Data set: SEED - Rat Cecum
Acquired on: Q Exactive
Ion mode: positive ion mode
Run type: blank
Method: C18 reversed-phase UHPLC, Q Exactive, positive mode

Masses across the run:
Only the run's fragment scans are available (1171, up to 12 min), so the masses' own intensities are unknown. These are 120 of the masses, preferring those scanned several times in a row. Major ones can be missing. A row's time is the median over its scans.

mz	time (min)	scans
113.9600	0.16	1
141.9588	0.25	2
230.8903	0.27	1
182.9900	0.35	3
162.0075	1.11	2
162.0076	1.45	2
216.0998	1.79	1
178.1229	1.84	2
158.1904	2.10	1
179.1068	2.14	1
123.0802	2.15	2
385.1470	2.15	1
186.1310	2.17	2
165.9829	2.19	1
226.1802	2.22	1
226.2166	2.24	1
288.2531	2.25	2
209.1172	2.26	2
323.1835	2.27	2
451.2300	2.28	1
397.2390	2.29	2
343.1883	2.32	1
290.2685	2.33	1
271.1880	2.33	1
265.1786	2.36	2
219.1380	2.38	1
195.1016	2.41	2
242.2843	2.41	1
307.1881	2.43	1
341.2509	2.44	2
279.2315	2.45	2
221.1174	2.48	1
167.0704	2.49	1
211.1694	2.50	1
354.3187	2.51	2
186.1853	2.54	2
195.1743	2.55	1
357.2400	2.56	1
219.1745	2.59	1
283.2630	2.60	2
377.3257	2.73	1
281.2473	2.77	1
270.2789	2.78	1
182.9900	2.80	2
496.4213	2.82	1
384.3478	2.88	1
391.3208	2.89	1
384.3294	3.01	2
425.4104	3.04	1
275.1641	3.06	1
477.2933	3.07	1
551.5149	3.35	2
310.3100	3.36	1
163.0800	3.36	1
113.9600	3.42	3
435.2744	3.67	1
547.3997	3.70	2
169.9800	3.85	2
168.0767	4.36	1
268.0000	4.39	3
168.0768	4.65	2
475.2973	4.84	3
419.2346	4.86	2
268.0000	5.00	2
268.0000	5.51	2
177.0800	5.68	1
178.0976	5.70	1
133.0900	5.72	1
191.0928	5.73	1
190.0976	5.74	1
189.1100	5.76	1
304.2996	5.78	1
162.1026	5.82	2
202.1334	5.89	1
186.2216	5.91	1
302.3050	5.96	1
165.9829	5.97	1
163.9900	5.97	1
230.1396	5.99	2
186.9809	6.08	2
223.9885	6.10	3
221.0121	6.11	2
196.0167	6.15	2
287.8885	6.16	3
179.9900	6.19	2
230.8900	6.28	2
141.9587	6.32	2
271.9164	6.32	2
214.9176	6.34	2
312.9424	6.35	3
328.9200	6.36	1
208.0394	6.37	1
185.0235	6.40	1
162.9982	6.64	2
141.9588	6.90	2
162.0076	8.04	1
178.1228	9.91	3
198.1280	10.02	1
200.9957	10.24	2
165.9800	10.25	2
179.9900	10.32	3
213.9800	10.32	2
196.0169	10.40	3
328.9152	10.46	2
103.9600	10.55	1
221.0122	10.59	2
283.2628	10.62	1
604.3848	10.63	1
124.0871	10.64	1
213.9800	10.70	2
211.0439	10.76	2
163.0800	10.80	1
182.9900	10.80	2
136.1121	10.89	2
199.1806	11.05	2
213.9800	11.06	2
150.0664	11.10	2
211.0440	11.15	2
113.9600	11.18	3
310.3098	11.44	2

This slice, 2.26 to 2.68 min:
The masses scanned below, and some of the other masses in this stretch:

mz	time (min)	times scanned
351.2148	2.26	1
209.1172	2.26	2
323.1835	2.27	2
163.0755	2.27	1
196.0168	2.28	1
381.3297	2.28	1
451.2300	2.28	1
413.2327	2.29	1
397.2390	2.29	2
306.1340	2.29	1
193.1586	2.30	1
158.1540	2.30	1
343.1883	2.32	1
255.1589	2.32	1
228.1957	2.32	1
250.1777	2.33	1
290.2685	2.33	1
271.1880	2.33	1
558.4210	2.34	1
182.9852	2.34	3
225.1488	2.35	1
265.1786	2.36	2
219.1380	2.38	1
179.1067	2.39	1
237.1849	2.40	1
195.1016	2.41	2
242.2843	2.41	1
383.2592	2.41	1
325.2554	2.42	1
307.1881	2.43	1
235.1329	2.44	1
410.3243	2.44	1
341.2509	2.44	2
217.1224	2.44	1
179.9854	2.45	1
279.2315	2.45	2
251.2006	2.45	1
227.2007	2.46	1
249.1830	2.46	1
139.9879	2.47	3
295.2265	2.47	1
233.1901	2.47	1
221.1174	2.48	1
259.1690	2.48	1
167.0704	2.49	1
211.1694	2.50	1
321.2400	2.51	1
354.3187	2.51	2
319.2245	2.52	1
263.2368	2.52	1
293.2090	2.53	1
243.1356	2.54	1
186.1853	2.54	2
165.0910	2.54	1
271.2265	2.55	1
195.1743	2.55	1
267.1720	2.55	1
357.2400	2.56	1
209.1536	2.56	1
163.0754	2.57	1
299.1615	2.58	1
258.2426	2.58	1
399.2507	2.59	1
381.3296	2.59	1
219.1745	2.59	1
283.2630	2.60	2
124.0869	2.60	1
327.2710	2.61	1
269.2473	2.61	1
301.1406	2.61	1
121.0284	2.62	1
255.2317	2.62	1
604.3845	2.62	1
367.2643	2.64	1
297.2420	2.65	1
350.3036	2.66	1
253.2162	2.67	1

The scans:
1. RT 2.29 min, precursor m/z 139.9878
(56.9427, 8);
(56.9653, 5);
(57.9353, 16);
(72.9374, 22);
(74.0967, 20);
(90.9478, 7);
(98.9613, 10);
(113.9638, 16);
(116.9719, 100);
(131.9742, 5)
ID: Reads as inorganic or metal-containing ion.

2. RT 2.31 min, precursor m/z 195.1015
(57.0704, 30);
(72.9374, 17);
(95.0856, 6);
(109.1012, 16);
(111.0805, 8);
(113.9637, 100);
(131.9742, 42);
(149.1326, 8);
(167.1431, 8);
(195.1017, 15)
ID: C11H15O3+; most likely C11H14O3 as [M+H]+. No structure assigned. Some main peaks are unassigned, so the spectrum may be mixed.

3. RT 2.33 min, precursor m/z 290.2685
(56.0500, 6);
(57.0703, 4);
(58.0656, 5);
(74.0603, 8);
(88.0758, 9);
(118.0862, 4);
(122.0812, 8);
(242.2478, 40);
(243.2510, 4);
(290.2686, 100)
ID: Ion formula C16H36NO3+; adduct and structure open.
Peak assignments:
  m/z 290.2686 C16H36NO3+ (precursor)
  m/z 242.2478 C15H32NO+ loss of CH4O2
  m/z 122.0812 C4H12NO3+ loss of C12H24
  m/z 118.0862 C5H12NO2+ loss of C11H24O
  m/z 88.0758 C4H10NO+
  m/z 74.0603 C3H8NO+
  m/z 58.0656 C3H8N+
  m/z 57.0703 C4H9+
  m/z 56.0500 C3H6N+

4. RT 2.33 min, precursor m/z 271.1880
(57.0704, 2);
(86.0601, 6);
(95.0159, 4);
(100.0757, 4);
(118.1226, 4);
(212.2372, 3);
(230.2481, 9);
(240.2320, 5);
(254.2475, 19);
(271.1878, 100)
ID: No confident formula. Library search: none.

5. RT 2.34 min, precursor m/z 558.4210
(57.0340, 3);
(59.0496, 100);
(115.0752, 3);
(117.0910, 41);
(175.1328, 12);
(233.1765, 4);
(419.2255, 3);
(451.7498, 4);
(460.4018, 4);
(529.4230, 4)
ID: PPG (9), CC(O)COC(C)COC(C)COC(C)COC(C)COC(C)COC(C)COC(C)COC(C)CO; C27H56O10, [M+NH4]+. No standard was run. Class: Organooxygen compounds.
Peak assignments:
  m/z 175.1328 C9H19O3+
  m/z 117.0910 C6H13O2+
  m/z 59.0496 C3H7O+
Structure candidates for C27H56O10 [M+NH4]+, most likely first:
  PPG (9), CC(O)COC(C)COC(C)COC(C)COC(C)COC(C)COC(C)COC(C)COC(C)CO: 0.97
  none of these: 0.03

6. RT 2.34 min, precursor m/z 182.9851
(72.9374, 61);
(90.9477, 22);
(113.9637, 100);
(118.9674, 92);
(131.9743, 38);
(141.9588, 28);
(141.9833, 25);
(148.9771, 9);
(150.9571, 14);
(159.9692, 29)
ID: Reads as inorganic or metal-containing ion.

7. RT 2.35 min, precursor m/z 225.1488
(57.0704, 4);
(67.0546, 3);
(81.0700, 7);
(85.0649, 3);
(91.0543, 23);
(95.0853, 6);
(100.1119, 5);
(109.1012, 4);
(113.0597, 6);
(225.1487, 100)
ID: Ion formula C13H21O3+; adduct and structure open.
Peak assignments:
  m/z 225.1487 C13H21O3+ (precursor)
  m/z 113.0597 C6H9O2+ loss of C7H12O
  m/z 109.1012 C8H13+ loss of C5H8O3
  m/z 95.0853 C7H11+ loss of C6H10O3
  m/z 91.0543 C7H7+ loss of C6H14O3
  m/z 85.0649 C5H9O+ loss of C8H12O2
  m/z 81.0700 C6H9+ loss of C7H12O3
  m/z 67.0546 C5H7+ loss of C8H14O3
  m/z 57.0704 C4H9+ loss of C9H12O3
Structure candidates for C13H20O3 [M+H]+, most likely first:
  Methyl jasmonate, CCC=CCC1C(=O)CCC1CC(=O)OC: 0.46
  none of these: 0.54

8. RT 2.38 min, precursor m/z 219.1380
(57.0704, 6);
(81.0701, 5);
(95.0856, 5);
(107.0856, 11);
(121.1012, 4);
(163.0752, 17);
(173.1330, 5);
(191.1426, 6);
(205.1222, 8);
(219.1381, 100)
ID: Ion formula C14H19O2+; adduct and structure open.
Peak assignments:
  m/z 219.1381 C14H19O2+ (precursor)
  m/z 205.1222 C13H17O2+ loss of CH2
  m/z 191.1426 C13H19O+ loss of CO
  m/z 173.1330 C13H17+ loss of CH2O2
  m/z 163.0752 C10H11O2+ loss of C4H8
  m/z 121.1012 C9H13+ loss of C5H6O2
  m/z 107.0856 C8H11+ loss of C6H8O2
  m/z 95.0856 C7H11+ loss of C7H8O2
  m/z 81.0701 C6H9+ loss of C8H10O2
  m/z 57.0704 C4H9+ loss of C10H10O2

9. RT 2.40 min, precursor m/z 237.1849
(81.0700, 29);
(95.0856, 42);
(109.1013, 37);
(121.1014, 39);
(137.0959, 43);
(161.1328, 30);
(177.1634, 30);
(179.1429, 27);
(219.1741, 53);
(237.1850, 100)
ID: Ion formula C15H25O2+; adduct and structure open. Class: Prenol lipids.
Peak assignments:
  m/z 237.1850 C15H25O2+ (precursor)
  m/z 219.1741 C15H23O+ loss of H2O
  m/z 179.1429 C12H19O+ loss of C3H6O
  m/z 177.1634 C13H21+ loss of C2H4O2
  m/z 161.1328 C12H17+ loss of C3H8O2
  m/z 137.0959 C9H13O+ loss of C6H12O
  m/z 121.1014 C9H13+ loss of C6H12O2
  m/z 109.1013 C8H13+ loss of C7H12O2
  m/z 95.0856 C7H11+ loss of C8H14O2
  m/z 81.0700 C6H9+ loss of C9H16O2

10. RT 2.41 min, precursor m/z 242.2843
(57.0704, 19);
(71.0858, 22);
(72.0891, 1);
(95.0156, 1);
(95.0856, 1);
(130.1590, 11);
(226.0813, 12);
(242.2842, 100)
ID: Ion formula C16H36N+; adduct and structure open. Class: Organonitrogen compounds.
Peak assignments:
  m/z 242.2842 C16H36N+ (precursor)
  m/z 130.1590 C8H20N+ loss of C8H16
  m/z 71.0858 C5H11+ loss of C11H25N
  m/z 57.0704 C4H9+ loss of C12H27N

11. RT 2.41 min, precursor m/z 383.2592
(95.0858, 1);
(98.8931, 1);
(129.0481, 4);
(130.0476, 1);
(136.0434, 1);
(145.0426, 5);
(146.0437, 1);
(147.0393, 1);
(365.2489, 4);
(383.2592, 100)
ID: Losses from the precursor: H2O to 365.2489. No confident formula. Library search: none.

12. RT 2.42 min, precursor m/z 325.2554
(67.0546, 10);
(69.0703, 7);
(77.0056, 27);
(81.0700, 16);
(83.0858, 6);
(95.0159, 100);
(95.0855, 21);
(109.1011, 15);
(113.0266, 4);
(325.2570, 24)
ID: Tentative composition C20H37OS+. Another ion of the same compound would help confirm this.

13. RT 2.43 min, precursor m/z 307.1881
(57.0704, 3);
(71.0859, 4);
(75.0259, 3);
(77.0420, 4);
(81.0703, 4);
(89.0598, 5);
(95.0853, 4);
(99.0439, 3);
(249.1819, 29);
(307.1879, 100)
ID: Tentative composition C16H28NaO4+.
Peak assignments:
  m/z 307.1879 C16H28NaO4+ (precursor)
  m/z 249.1819 C14H26NaO2+ loss of C2H2O2
  m/z 99.0439 C5H7O2+
  m/z 95.0853 C7H11+
  m/z 81.0703 C6H9+
  m/z 71.0859 C5H11+
  m/z 57.0704 C4H9+

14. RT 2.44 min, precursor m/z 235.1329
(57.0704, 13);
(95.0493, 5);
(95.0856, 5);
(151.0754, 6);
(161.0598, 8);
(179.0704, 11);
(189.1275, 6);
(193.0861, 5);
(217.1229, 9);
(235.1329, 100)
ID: Ion formula C14H19O3+; adduct and structure open.
Peak assignments:
  m/z 235.1329 C14H19O3+ (precursor)
  m/z 217.1229 C14H17O2+ loss of H2O
  m/z 193.0861 C11H13O3+ loss of C3H6
  m/z 189.1275 C13H17O+ loss of CH2O2
  m/z 179.0704 C10H11O3+ loss of C4H8
  m/z 161.0598 C10H9O2+ loss of C4H10O
  m/z 151.0754 C9H11O2+ loss of C5H8O
  m/z 95.0856 C7H11+ loss of C7H8O3
  m/z 95.0493 C6H7O+ loss of C8H12O2
  m/z 57.0704 C4H9+ loss of C10H10O3

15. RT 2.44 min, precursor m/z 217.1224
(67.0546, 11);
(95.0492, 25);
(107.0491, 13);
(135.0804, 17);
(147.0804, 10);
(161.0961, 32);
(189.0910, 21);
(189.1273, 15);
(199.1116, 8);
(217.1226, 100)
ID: Ion formula C14H17O2+; adduct and structure open.
Peak assignments:
  m/z 217.1226 C14H17O2+ (precursor)
  m/z 199.1116 C14H15O+ loss of H2O
  m/z 189.1273 C13H17O+ loss of CO
  m/z 189.0910 C12H13O2+ loss of C2H4
  m/z 161.0961 C11H13O+ loss of C3H4O
  m/z 147.0804 C10H11O+ loss of C4H6O
  m/z 135.0804 C9H11O+ loss of C5H6O
  m/z 107.0491 C7H7O+ loss of C7H10O
  m/z 95.0492 C6H7O+ loss of C8H10O
  m/z 67.0546 C5H7+ loss of C9H10O2

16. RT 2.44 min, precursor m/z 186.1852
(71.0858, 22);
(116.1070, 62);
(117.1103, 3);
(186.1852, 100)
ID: Ion formula C11H24NO+; adduct and structure open.
Peak assignments:
  m/z 186.1852 C11H24NO+ (precursor)
  m/z 116.1070 C6H14NO+ loss of C5H10
  m/z 71.0858 C5H11+ loss of C6H13NO

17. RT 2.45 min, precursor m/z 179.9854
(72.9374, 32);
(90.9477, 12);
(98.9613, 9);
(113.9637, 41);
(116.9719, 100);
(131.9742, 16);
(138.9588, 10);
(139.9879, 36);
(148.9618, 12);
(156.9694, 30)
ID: Probably not a sample metabolite as such: iron adduct ion, FeC5H6N3O+.

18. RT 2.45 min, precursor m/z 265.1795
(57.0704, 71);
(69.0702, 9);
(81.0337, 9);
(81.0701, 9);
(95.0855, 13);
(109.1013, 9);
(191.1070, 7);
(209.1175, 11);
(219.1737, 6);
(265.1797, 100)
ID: Ion formula C16H25O3+; adduct and structure open.
Peak assignments:
  m/z 265.1797 C16H25O3+ (precursor)
  m/z 219.1737 C15H23O+ loss of CH2O2
  m/z 209.1175 C12H17O3+ loss of C4H8
  m/z 191.1070 C12H15O2+ loss of C4H10O
  m/z 109.1013 C8H13+ loss of C8H12O3
  m/z 95.0855 C7H11+ loss of C9H14O3
  m/z 81.0701 C6H9+ loss of C10H16O3
  m/z 81.0337 C5H5O+ loss of C11H20O2
  m/z 69.0702 C5H9+ loss of C11H16O3
  m/z 57.0704 C4H9+

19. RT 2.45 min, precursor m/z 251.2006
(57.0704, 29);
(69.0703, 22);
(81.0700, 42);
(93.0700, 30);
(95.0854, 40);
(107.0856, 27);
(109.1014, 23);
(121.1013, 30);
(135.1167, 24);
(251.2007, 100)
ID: Ion formula C16H27O2+; adduct and structure open. Class: Fatty Acyls.
Peak assignments:
  m/z 251.2007 C16H27O2+ (precursor)
  m/z 135.1167 C10H15+ loss of C6H12O2
  m/z 121.1013 C9H13+ loss of C7H14O2
  m/z 109.1014 C8H13+ loss of C8H14O2
  m/z 107.0856 C8H11+ loss of C8H16O2
  m/z 95.0854 C7H11+ loss of C9H16O2
  m/z 93.0700 C7H9+ loss of C9H18O2
  m/z 81.0700 C6H9+ loss of C10H18O2
  m/z 69.0703 C5H9+ loss of C11H18O2
  m/z 57.0704 C4H9+ loss of C12H18O2

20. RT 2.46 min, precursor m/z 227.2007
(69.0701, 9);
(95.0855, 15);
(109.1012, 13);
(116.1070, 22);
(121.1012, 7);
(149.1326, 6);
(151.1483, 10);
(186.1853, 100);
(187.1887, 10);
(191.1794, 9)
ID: C14H27O2+; most likely C14H26O2 as [M+H]+. No structure assigned. Some main peaks are unassigned, so the spectrum may be mixed.

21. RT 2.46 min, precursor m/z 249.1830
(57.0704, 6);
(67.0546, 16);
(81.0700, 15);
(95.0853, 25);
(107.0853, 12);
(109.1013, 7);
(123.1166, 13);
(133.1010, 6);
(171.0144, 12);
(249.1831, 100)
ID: Appears at about the same time as scan 20, and the two masses fit one molecule, C14H26O2, as [M+H]+ there and [M+Na]+ here. So this ion is probably C14H26NaO2+.
Peak assignments:
  m/z 249.1831 C14H26NaO2+ (precursor)
  m/z 133.1010 C10H13+
  m/z 123.1166 C9H15+ loss of C5H11NaO2
  m/z 109.1013 C8H13+ loss of C6H13NaO2
  m/z 107.0853 C8H11+
  m/z 95.0853 C7H11+ loss of C7H15NaO2
  m/z 81.0700 C6H9+ loss of C8H17NaO2
  m/z 67.0546 C5H7+ loss of C9H19NaO2
  m/z 57.0704 C4H9+ loss of C10H17NaO2

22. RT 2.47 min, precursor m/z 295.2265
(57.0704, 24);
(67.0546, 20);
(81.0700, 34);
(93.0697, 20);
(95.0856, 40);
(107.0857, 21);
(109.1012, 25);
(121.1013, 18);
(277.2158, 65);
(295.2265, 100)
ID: Ion formula C18H31O3+; adduct and structure open.
Peak assignments:
  m/z 295.2265 C18H31O3+ (precursor)
  m/z 277.2158 C18H29O2+ loss of H2O
  m/z 121.1013 C9H13+ loss of C9H18O3
  m/z 109.1012 C8H13+ loss of C10H18O3
  m/z 107.0857 C8H11+ loss of C10H20O3
  m/z 95.0856 C7H11+
  m/z 93.0697 C7H9+
  m/z 81.0700 C6H9+
  m/z 67.0546 C5H7+
  m/z 57.0704 C4H9+

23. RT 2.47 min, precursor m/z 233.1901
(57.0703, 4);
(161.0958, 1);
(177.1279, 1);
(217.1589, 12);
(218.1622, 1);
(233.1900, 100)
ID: Ion formula C16H25O+; adduct and structure open.
Peak assignments:
  m/z 233.1900 C16H25O+ (precursor)
  m/z 217.1589 C15H21O+ loss of CH4
  m/z 177.1279 C12H17O+ loss of C4H8
  m/z 161.0958 C11H13O+ loss of C5H12
  m/z 57.0703 C4H9+ loss of C12H16O

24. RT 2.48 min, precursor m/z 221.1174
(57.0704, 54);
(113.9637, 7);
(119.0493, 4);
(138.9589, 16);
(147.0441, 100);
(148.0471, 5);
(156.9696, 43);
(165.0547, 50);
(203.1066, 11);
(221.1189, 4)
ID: C13H17O3+; most likely C13H16O3 as [M+H]+. No structure assigned. Class: Cinnamic acids and derivatives.
Peak assignments:
  m/z 221.1189 C13H17O3+ (precursor)
  m/z 203.1066 C13H15O2+ loss of H2O
  m/z 165.0547 C9H9O3+ loss of C4H8
  m/z 147.0441 C9H7O2+ loss of C4H10O
  m/z 57.0704 C4H9+ loss of C9H8O3
Structure candidates for C13H16O3 [M+H]+, most likely first:
  3-(3-tert-butyl-4-hydroxyphenyl)prop-2-enoic acid, CC(C)(C)c1cc(C=CC(=O)O)ccc1O: 0.47
  3-(4-butoxyphenyl)prop-2-enoic acid, CCCCOc1ccc(C=CC(=O)O)cc1: 0.06
  3-(5-tert-butyl-2-hydroxyphenyl)prop-2-enoic acid, CC(C)(C)c1ccc(O)c(C=CC(=O)O)c1: 0.05
  3-[4-(2-methylpropoxy)phenyl]prop-2-enoic acid, CC(C)COc1ccc(C=CC(=O)O)cc1: 0.04
  none of these: 0.38

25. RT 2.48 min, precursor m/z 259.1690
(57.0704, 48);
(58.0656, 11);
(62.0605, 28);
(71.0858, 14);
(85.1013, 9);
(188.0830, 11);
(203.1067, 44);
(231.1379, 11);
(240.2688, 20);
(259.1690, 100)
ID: Tentative composition C17H23O2+. The call may need more than this one scan.
Peak assignments:
  m/z 259.1690 C17H23O2+ (precursor)
  m/z 231.1379 C15H19O2+ loss of C2H4
  m/z 203.1067 C13H15O2+ loss of C4H8
  m/z 188.0830 C12H12O2+•
  m/z 85.1013 C6H13+ loss of C11H10O2
  m/z 71.0858 C5H11+ loss of C12H12O2
  m/z 57.0704 C4H9+

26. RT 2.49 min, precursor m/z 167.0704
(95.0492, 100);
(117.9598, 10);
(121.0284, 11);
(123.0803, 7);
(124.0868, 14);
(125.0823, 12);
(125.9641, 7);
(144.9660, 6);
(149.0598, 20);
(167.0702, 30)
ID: C9H11O3+; most likely C9H10O3 as [M+H]+. No structure assigned.
Peak assignments:
  m/z 167.0702 C9H11O3+ (precursor)
  m/z 149.0598 C9H9O2+ loss of H2O
  m/z 123.0803 C8H11O+ loss of CO2
  m/z 121.0284 C7H5O2+ loss of C2H6O
  m/z 95.0492 C6H7O+ loss of C3H4O2
Structure candidates for C9H10O3 [M+H]+, most likely first:
  4-ethoxybenzoic acid, CCOc1ccc(C(=O)O)cc1: 0.26
  3-ethoxybenzoic acid, CCOc1cccc(C(=O)O)c1: 0.04
  none of these: 0.70

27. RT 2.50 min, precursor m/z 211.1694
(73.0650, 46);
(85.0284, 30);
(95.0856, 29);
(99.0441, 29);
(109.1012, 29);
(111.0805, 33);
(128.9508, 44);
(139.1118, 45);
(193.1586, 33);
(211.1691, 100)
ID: Ion formula C13H23O2+; adduct and structure open.
Peak assignments:
  m/z 211.1691 C13H23O2+ (precursor)
  m/z 193.1586 C13H21O+ loss of H2O
  m/z 139.1118 C9H15O+ loss of C4H8O
  m/z 111.0805 C7H11O+ loss of C6H12O
  m/z 109.1012 C8H13+ loss of C5H10O2
  m/z 99.0441 C5H7O2+ loss of C8H16
  m/z 95.0856 C7H11+ loss of C6H12O2
  m/z 85.0284 C4H5O2+ loss of C9H18
  m/z 73.0650 C4H9O+ loss of C9H14O

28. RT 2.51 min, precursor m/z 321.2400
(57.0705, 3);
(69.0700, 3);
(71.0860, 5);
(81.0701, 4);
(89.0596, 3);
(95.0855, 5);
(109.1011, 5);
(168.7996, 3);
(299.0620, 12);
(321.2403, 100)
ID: Reads as siloxane background ion. This scan alone may not settle the call.

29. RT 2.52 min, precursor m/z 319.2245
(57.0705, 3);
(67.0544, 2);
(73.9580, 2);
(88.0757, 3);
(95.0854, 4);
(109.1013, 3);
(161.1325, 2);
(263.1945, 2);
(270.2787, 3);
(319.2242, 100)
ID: Ion formula C18H32NaO3+; adduct and structure open. Another ion of the same compound would help confirm this.
Peak assignments:
  m/z 319.2242 C18H32NaO3+ (precursor)
  m/z 161.1325 C12H17+
  m/z 109.1013 C8H13+
  m/z 95.0854 C7H11+
  m/z 67.0544 C5H7+
  m/z 57.0705 C4H9+

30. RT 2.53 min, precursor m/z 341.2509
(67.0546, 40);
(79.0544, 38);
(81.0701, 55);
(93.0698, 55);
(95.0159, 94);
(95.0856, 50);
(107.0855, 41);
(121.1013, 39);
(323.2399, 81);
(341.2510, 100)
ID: Tentative composition C20H37O2S+. This scan alone may not settle the call.
Peak assignments:
  m/z 341.2510 C20H37O2S+ (precursor)
  m/z 323.2399 C20H35OS+ loss of H2O
  m/z 121.1013 C9H13+
  m/z 107.0855 C8H11+
  m/z 95.0856 C7H11+
  m/z 95.0159 C2H7O2S+
  m/z 93.0698 C7H9+
  m/z 81.0701 C6H9+
  m/z 79.0544 C6H7+
  m/z 67.0546 C5H7+

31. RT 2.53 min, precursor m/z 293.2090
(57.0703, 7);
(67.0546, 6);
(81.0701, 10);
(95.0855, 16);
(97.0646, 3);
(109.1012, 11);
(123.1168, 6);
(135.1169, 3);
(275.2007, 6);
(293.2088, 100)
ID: Formula candidates: C16H30NaO3+ 0.20. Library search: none. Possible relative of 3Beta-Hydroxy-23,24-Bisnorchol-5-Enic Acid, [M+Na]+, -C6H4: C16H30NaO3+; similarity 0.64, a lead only.

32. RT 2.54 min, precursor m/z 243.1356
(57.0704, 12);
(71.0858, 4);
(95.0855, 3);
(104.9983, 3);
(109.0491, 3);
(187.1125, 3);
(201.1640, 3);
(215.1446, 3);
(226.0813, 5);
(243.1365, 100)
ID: Ion formula C14H20NaO2+; adduct and structure open. Another ion of the same compound would help confirm this.
Peak assignments:
  m/z 243.1365 C14H20NaO2+ (precursor)
  m/z 187.1125 C13H15O+
  m/z 95.0855 C7H11+ loss of C7H9NaO2
  m/z 71.0858 C5H11+ loss of C9H9NaO2
  m/z 57.0704 C4H9+ loss of C10H11NaO2

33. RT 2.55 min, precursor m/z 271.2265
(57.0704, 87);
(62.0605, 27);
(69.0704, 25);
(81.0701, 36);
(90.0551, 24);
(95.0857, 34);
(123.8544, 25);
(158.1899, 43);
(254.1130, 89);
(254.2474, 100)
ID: Tentative composition C16H31O3+. Another ion of the same compound would help confirm this.

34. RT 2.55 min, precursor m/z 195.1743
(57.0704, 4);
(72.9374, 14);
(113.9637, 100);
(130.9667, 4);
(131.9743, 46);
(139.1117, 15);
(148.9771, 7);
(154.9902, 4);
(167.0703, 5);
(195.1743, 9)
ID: Ion formula C13H23O+; adduct and structure open. This scan alone may not settle the call. Some main peaks are unassigned, so the spectrum may be mixed.

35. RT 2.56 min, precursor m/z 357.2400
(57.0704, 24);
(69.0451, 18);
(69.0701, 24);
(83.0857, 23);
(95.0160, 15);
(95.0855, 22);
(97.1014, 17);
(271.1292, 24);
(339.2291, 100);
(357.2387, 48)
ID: Losses from the precursor: H2O to 339.2291. Formula candidates: C21H34NaO3+ 0.18. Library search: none.

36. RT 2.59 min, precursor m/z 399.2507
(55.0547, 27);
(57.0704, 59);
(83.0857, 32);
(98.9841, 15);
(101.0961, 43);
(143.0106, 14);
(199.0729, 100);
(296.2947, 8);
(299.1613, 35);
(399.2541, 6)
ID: [M+H]+ of C18H39O7P; best candidate, uncertain: Tri(butoxyethyl)phosphate, CCCCOCCOP(=O)(OCCOCCCC)OCCOCCCC. Class: Organic phosphoric acids and derivatives.
Peak assignments:
  m/z 399.2541 C18H40O7P+ (precursor)
  m/z 299.1613 C12H28O6P+ loss of C6H12O
  m/z 199.0729 C6H16O5P+
  m/z 143.0106 C2H8O5P+
  m/z 101.0961 C6H13O+
  m/z 98.9841 H4O4P+
  m/z 83.0857 C6H11+
  m/z 57.0704 C4H9+
  m/z 55.0547 C4H7+
Structure candidates for C18H39O7P [M+H]+, most likely first:
  Tri(butoxyethyl)phosphate, CCCCOCCOP(=O)(OCCOCCCC)OCCOCCCC: 0.60
  none of these: 0.40

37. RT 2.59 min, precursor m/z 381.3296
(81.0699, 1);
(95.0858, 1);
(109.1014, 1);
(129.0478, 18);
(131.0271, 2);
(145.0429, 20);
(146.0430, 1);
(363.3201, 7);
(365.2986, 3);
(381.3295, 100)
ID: Losses from the precursor: H2O to 363.3201. No confident formula. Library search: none.

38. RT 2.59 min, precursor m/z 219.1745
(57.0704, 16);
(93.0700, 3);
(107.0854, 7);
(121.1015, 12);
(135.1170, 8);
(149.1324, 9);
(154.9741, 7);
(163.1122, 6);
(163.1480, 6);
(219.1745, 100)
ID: C15H23O+; most likely C15H22O as [M+H]+. No structure assigned.
Peak assignments:
  m/z 219.1745 C15H23O+ (precursor)
  m/z 163.1480 C12H19+ loss of C3H4O
  m/z 163.1122 C11H15O+ loss of C4H8
  m/z 149.1324 C11H17+ loss of C4H6O
  m/z 135.1170 C10H15+ loss of C5H8O
  m/z 121.1015 C9H13+ loss of C6H10O
  m/z 107.0854 C8H11+ loss of C7H12O
  m/z 93.0700 C7H9+ loss of C8H14O
  m/z 57.0704 C4H9+ loss of C11H14O
Structure candidates for C15H22O [M+H]+, most likely first:
  3,5-Di-tert-butylbenzaldehyde, CC(C)(C)c1cc(C=O)cc(C(C)(C)C)c1: 0.16
  none of these: 0.84

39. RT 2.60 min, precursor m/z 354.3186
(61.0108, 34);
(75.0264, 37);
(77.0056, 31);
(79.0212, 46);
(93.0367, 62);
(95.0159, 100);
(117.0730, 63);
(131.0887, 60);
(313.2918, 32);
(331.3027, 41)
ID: No confident formula. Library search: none.

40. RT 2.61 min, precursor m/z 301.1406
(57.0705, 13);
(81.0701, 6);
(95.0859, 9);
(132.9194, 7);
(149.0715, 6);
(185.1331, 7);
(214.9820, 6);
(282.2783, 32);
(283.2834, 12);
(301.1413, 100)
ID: Tentative composition C16H22NaO4+.

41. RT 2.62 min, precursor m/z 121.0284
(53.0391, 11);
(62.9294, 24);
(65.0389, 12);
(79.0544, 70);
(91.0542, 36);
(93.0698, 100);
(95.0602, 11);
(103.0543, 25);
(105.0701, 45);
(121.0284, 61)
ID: Ion formula C7H5O2+; adduct and structure open.

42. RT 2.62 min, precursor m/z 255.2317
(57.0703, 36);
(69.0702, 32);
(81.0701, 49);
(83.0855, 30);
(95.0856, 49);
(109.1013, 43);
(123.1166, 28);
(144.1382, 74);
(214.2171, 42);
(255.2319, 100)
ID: Ion formula C16H31O2+; adduct and structure open.
Peak assignments:
  m/z 255.2319 C16H31O2+ (precursor)
  m/z 123.1166 C9H15+ loss of C7H16O2
  m/z 109.1013 C8H13+ loss of C8H18O2
  m/z 95.0856 C7H11+ loss of C9H20O2
  m/z 83.0855 C6H11+ loss of C10H20O2
  m/z 81.0701 C6H9+ loss of C10H22O2
  m/z 69.0702 C5H9+ loss of C11H22O2
  m/z 57.0703 C4H9+ loss of C12H22O2

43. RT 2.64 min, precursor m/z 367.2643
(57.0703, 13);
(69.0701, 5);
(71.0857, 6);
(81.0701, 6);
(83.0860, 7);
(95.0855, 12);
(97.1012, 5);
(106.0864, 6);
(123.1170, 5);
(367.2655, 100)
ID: No confident formula. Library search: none.

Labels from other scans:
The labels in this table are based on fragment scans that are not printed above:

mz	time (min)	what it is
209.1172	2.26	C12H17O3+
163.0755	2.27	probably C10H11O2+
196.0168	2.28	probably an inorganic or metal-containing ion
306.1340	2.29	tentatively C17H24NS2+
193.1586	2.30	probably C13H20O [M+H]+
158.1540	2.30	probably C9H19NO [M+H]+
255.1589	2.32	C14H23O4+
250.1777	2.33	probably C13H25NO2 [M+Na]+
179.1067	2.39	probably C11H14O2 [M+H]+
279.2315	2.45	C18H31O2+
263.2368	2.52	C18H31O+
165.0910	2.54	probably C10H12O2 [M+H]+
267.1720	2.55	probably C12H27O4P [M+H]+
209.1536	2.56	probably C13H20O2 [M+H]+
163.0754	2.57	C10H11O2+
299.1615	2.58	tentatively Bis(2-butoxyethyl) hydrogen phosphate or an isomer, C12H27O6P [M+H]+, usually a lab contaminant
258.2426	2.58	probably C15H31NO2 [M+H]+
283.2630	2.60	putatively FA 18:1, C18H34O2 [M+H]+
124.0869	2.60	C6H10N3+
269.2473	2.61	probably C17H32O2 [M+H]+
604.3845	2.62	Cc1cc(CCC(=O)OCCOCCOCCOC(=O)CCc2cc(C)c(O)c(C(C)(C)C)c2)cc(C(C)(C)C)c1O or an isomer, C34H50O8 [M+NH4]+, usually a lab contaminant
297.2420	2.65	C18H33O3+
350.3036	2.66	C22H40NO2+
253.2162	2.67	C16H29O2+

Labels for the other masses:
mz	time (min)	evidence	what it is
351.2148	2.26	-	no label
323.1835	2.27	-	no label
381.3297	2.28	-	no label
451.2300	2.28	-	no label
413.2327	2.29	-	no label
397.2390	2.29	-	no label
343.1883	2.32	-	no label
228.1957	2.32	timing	probably [M+H]+ of the molecule that gives 250.1777 (C13H25NO2)
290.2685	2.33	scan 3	C16H36NO3+
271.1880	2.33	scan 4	no label
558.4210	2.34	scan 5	PPG (9), C27H56O10 [M+NH4]+, usually a lab contaminant
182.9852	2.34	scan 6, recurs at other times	probably an inorganic or metal-containing ion (perhaps background, or a peak's tail)
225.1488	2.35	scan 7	C13H21O3+
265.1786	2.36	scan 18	C16H25O3+
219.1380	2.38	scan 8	C14H19O2+
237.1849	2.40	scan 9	C15H25O2+
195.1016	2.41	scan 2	probably C11H14O3 [M+H]+ (the spectrum may be mixed)
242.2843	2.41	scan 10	C16H36N+
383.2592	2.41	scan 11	no label
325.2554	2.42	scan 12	tentatively C20H37OS+
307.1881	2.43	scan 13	tentatively C16H28NaO4+
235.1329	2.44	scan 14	C14H19O3+
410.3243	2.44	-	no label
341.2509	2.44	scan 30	tentatively C20H37O2S+
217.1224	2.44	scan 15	C14H17O2+
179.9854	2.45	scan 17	probably an iron adduct ion
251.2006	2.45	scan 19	C16H27O2+
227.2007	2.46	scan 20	probably C14H26O2 [M+H]+ (the spectrum may be mixed)
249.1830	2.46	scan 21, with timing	probably [M+Na]+ of the molecule that gives 227.2007 (C14H26O2)
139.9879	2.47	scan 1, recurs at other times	probably an inorganic or metal-containing ion (perhaps background, or a peak's tail)
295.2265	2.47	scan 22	C18H31O3+
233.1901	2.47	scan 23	C16H25O+
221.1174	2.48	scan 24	probably C13H16O3 [M+H]+
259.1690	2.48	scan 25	tentatively C17H23O2+
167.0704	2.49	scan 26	probably C9H10O3 [M+H]+
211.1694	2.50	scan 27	C13H23O2+
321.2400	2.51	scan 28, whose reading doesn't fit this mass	no label
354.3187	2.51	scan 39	no label
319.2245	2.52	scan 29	probably C18H32NaO3+
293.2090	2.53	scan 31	no label
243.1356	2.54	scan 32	probably C14H20NaO2+
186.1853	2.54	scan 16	C11H24NO+
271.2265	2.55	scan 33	tentatively C16H31O3+
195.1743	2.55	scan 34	probably C13H23O+ (the spectrum may be mixed)
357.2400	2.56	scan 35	no label
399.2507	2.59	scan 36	tentatively Tri(butoxyethyl)phosphate, C18H39O7P [M+H]+, usually a lab contaminant
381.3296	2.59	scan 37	no label
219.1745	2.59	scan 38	probably C15H22O [M+H]+
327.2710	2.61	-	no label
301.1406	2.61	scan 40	tentatively C16H22NaO4+
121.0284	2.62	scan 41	probably C7H5O2+
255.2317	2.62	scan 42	C16H31O2+
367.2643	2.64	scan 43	no label

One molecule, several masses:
- At 2.33 min, 2 masses probably come from one molecule, C13H25NO2: 250.1777 [M+Na]+ and 228.1957 [M+H]+.
- At 2.46 min, 2 masses probably come from one molecule, C14H26O2: 227.2007 [M+H]+ and 249.1830 [M+Na]+.